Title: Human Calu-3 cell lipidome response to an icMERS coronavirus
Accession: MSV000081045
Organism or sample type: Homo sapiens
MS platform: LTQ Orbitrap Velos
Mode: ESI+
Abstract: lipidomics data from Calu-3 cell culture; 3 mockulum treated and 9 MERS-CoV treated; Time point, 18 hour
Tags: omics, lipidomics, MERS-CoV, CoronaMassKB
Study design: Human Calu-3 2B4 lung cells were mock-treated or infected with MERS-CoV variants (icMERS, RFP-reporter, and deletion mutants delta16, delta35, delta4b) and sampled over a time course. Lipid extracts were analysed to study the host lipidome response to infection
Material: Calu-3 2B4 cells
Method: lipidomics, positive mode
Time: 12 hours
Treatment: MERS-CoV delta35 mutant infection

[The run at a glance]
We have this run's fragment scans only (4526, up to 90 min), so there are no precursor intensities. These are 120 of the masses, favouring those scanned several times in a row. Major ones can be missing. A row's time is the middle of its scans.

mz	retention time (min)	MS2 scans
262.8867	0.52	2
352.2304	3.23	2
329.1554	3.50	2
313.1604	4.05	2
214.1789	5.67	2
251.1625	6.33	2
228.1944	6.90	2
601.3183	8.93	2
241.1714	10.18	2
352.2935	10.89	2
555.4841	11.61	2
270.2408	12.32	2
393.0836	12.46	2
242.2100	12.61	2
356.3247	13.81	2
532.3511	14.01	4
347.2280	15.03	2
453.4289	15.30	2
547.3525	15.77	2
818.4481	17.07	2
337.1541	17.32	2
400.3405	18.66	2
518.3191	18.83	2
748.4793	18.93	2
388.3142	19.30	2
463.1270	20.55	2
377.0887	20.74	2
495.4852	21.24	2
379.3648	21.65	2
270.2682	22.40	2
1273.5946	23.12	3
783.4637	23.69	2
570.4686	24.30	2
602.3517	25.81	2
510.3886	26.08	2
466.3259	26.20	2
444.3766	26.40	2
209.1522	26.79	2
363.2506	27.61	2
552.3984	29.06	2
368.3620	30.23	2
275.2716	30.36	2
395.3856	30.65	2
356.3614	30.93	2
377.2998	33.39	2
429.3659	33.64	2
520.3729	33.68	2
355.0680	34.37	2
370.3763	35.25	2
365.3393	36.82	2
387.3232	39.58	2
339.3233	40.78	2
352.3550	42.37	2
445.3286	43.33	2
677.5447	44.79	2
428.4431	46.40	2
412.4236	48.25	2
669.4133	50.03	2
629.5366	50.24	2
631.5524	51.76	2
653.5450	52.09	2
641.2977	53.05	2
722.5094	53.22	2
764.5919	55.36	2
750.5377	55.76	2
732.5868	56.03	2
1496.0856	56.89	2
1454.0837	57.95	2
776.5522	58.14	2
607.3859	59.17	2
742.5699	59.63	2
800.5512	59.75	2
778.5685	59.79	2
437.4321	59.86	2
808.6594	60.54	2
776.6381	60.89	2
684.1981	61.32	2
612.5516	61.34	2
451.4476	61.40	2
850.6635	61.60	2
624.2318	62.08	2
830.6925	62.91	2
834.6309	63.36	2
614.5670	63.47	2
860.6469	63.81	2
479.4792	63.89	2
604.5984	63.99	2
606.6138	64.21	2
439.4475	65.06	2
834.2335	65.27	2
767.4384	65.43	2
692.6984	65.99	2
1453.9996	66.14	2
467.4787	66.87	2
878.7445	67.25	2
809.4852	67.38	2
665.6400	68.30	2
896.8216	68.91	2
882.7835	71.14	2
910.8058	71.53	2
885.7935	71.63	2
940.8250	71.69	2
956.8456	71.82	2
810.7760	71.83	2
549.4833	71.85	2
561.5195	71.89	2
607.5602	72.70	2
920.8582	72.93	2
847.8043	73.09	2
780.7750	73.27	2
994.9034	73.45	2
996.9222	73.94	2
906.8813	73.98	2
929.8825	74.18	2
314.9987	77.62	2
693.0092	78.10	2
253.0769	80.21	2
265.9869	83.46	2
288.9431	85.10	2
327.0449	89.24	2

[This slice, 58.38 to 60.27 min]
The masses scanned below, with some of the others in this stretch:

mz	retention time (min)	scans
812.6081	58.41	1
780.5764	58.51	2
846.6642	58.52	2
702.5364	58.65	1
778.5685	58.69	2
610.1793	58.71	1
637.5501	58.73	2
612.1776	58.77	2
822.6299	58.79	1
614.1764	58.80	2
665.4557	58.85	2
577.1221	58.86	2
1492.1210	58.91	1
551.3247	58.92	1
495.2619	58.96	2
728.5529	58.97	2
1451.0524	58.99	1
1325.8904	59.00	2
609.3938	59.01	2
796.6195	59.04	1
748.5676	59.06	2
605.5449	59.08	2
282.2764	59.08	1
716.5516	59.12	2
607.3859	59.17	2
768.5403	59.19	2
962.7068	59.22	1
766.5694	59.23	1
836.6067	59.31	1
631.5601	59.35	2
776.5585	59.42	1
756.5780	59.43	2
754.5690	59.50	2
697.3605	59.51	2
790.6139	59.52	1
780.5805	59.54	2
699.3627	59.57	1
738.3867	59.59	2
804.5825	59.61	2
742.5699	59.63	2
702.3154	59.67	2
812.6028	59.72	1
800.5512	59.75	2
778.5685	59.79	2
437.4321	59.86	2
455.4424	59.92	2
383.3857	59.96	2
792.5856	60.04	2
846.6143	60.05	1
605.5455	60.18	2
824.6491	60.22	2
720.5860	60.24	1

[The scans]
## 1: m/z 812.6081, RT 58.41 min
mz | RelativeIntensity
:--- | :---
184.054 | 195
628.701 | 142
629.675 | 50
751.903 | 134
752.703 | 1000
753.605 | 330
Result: Ion formula probably C44H88NNaO8P+. Much of the strong signal is not assigned to this ion.

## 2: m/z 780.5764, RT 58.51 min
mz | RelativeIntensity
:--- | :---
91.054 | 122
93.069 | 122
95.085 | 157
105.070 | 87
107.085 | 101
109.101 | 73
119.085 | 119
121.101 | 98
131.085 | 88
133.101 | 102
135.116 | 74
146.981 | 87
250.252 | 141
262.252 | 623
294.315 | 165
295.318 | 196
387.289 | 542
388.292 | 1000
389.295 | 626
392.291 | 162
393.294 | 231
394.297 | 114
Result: Ion formula probably C45H81NO7P+. The selected precursor is its M+2 isotope peak.

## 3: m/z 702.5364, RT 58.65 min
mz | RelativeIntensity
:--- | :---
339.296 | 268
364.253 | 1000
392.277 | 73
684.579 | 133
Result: Composition C39H77NO7P+; not identified further. A better scan would help confirm this.

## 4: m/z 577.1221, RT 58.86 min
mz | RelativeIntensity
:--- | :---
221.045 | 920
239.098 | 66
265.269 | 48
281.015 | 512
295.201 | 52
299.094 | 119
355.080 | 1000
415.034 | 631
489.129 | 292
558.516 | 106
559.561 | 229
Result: Reads as siloxane background ion. A better scan would help confirm this.

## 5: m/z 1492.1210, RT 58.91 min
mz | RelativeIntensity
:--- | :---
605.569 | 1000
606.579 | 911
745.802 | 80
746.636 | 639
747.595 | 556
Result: Ion formula probably C82H161N2O16P2+. This ion alone may not settle the call. Much of the strong signal is not assigned to this ion.

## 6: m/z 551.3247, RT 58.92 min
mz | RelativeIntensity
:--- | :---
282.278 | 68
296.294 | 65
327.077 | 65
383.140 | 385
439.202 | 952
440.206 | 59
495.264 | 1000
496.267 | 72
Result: [M+H]+ of C34H47O4P; best candidate, uncertain: bis(2,4-ditert-butylphenyl) phenyl phosphate, CC(C)(C)c1ccc(OP(=O)(Oc2ccccc2)Oc2ccc(C(C)(C)C)cc2C(C)(C)C)c(C(C)(C)C)c1. Class: Organic phosphoric acids and derivatives.
Candidates for C34H47O4P [M+H]+, with the chance of each:
- bis(2,4-ditert-butylphenyl) phenyl phosphate, CC(C)(C)c1ccc(OP(=O)(Oc2ccccc2)Oc2ccc(C(C)(C)C)cc2C(C)(C)C)c(C(C)(C)C)c1 0.54
- other 0.46
Fragment ions:
- 327.077 C18H16O4P+
- 383.140 C22H24O4P+ (C12H24 lost)
- 439.202 C26H32O4P+ (C8H16 lost)
- 495.264 C30H40O4P+ (C4H8 lost)

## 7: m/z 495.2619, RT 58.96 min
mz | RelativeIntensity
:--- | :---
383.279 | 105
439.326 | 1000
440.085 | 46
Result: Composition C30H40O4P+; not identified further. A better scan would help confirm this. Much of the strong signal is not assigned to this ion.

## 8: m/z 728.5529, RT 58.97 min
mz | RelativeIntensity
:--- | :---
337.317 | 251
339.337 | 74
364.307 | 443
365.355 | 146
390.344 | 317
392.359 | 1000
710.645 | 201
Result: Ion formula probably C41H79NO7P+. A better scan would help confirm this.

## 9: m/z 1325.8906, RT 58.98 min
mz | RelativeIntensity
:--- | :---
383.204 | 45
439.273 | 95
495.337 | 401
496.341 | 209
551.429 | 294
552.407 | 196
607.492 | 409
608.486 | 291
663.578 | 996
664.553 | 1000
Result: Ion formula probably C84H127O8P2+. This ion alone may not settle the call. Much of the strong signal is not assigned to this ion.

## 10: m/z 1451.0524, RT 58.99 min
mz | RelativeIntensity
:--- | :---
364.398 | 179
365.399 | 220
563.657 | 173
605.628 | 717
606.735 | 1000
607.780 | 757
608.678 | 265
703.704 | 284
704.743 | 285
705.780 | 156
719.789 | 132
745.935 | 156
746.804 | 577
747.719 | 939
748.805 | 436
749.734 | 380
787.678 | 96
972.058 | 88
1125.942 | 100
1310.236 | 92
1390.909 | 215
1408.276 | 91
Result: Ion formula probably C79H154NO17P2+. A better scan would help confirm this. Much of the strong signal is not assigned to this ion.

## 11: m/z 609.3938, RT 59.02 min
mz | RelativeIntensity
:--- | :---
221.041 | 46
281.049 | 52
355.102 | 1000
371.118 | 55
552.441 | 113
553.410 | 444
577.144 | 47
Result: Ion formula probably C38H56O4P+. The selected precursor is its M+2 isotope peak.

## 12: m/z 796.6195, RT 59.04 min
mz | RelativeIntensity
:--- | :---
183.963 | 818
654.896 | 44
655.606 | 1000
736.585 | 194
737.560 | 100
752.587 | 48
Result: Ion formula probably C46H87NO7P+. A better scan would help confirm this.

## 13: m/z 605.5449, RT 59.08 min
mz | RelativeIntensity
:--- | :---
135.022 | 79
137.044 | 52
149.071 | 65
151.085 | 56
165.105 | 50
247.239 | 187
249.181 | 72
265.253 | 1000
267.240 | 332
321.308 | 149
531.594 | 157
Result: Composition C39H73O4+; not identified further. A better scan would help confirm this.

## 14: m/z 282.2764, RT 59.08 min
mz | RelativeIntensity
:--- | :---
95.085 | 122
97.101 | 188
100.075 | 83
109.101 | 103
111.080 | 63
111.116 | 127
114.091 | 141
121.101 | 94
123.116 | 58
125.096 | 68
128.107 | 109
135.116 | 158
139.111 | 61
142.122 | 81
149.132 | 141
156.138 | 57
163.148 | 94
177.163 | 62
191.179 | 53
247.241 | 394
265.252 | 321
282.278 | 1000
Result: Tentatively the lipid FA 18:1 amide (C18H35NO, [M+H]+).
Fragment ions:
- 95.085 C7H11+ (C11H25NO lost)
- 97.101 C7H13+ (C11H23NO lost)
- 100.075 C5H10NO+ (C13H26 lost)
- 109.101 C8H13+ (C10H23NO lost)
- 111.080 C7H11O+ (C11H25N lost)
- 111.116 C8H15+ (C10H21NO lost)
- 114.091 C6H12NO+ (C12H24 lost)
- 121.101 C9H13+
- 123.116 C9H15+ (C9H21NO lost)
- 125.096 C8H13O+ (C10H23N lost)
- 128.107 C7H14NO+ (C11H22 lost)
- 135.116 C10H15+
- 139.111 C9H15O+ (C9H21N lost)
- 142.122 C8H16NO+ (C10H20 lost)
- 149.132 C11H17+
- 156.138 C9H18NO+ (C9H18 lost)
- 247.241 C18H31+ (H2O + NH3 lost)
- 265.252 C18H33O+ (NH3 lost)
- 282.278 C18H36NO+ precursor

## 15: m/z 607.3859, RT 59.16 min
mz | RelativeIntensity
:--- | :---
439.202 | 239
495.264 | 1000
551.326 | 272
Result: Likely formula C38H55O4P ([M+H]+, ion C38H56O4P+). Class: Organic phosphoric acids and derivatives.
Candidates for C38H55O4P [M+H]+, with the chance of each:
- CC(C)(C)c1ccc(OP(=O)(Oc2ccc(C(C)(C)C)cc2C(C)(C)C)Oc2ccc(C(C)(C)C)cc2C(C)(C)C)cc1 (in silico) 0.16
- (2-tert-butylphenyl) bis(2,4-ditert-butylphenyl) phosphate, CC(C)(C)c1ccc(OP(=O)(Oc2ccccc2C(C)(C)C)Oc2ccc(C(C)(C)C)cc2C(C)(C)C)c(C(C)(C)C)c1 0.04
- other 0.80
Fragment ions:
- 439.202 C26H32O4P+ (C12H24 lost)
- 495.264 C30H40O4P+ (C8H16 lost)
- 551.326 C34H48O4P+ (C4H8 lost)

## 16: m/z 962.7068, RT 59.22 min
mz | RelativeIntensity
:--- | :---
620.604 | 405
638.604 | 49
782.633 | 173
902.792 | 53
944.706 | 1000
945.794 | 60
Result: Ion formula probably C52H100NO14+.

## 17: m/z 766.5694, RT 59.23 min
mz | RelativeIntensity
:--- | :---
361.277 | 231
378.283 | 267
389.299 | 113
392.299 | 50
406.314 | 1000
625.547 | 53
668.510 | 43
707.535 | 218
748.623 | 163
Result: Composition C44H81NO7P+; not identified further.

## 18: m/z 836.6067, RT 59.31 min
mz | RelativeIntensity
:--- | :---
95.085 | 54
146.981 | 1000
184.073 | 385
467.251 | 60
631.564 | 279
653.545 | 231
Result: Likely formula C46H88NO8P ([M+Na]+, ion C46H88NNaO8P+). Class: Glycerophospholipids. A better scan would help confirm this.
Fragment ions:
- 95.085 C7H11+
- 146.981 C2H5NaO4P+
- 467.251 C23H41NaO6P+

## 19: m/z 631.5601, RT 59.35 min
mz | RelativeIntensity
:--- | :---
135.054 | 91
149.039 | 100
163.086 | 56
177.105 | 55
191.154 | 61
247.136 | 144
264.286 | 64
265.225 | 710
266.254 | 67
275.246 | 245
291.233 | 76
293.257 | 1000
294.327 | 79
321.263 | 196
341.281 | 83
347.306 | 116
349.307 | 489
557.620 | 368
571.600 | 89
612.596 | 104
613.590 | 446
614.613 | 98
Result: Ion formula probably C41H75O4+. A better scan would help confirm this.

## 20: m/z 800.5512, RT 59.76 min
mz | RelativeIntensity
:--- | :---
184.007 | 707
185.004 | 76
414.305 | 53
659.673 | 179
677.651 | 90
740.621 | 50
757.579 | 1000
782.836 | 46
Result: Composition C45H80NNaO7P+; not identified further. This ion alone may not settle the call.

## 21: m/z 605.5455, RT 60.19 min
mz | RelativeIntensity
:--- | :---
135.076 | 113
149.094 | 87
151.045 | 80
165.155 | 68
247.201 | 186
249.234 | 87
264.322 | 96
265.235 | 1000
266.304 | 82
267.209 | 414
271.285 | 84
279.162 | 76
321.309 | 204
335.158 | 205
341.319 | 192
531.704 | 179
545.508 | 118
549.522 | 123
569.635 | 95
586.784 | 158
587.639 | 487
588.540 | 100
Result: Composition C39H73O4+; not identified further. A better scan would help confirm this.

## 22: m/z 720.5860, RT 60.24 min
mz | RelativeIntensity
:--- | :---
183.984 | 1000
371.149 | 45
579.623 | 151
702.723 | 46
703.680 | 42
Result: Ion formula probably C40H83NO7P+. A better scan would help confirm this. Much of the strong signal is not assigned to this ion.

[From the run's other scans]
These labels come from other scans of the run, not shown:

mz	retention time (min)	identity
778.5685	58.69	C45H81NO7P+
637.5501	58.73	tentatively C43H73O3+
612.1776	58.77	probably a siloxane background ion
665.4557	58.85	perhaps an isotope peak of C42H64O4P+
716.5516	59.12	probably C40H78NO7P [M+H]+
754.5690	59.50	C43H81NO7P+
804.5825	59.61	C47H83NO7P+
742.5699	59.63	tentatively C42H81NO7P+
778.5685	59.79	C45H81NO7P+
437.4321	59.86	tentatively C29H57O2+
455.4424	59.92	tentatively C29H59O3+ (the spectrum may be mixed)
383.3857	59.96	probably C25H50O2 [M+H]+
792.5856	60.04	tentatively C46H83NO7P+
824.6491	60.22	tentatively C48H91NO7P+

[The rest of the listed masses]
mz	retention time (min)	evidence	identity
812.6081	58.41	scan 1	tentatively C44H88NNaO8P+ (the spectrum may be mixed)
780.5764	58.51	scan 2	perhaps an isotope peak of C45H81NO7P+
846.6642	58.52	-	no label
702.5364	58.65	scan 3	probably C39H77NO7P+
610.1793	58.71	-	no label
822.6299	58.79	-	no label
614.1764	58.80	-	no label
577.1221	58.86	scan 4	probably a siloxane background ion
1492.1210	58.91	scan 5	tentatively C82H161N2O16P2+ (the spectrum may be mixed)
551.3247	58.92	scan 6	tentatively bis(2,4-ditert-butylphenyl) phenyl phosphate, C34H47O4P [M+H]+, usually a lab contaminant
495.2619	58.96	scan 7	probably C30H40O4P+ (the spectrum may be mixed)
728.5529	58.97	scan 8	tentatively C41H79NO7P+
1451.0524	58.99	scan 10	tentatively C79H154NO17P2+ (the spectrum may be mixed)
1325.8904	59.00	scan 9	tentatively C84H127O8P2+ (the spectrum may be mixed)
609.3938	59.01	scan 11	perhaps an isotope peak of C38H56O4P+
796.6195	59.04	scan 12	tentatively C46H87NO7P+
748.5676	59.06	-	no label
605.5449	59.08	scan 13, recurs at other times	probably C39H73O4+ (perhaps background, or a peak's tail)
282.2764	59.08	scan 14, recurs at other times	tentatively FA 18:1 amide, C18H35NO [M+H]+, usually a lab contaminant (perhaps background, or a peak's tail)
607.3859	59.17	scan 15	probably C38H55O4P [M+H]+
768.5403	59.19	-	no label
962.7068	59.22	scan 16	tentatively C52H100NO14+
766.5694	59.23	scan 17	probably C44H81NO7P+
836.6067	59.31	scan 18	probably C46H88NO8P [M+Na]+
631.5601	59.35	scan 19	tentatively C41H75O4+
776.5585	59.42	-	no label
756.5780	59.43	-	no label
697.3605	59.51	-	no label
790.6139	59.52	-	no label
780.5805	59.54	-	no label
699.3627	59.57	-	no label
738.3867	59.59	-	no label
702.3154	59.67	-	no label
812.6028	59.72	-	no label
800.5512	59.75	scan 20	probably C45H80NNaO7P+
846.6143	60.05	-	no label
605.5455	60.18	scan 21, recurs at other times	probably C39H73O4+ (perhaps background, or a peak's tail)
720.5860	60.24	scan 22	tentatively C40H83NO7P+ (the spectrum may be mixed)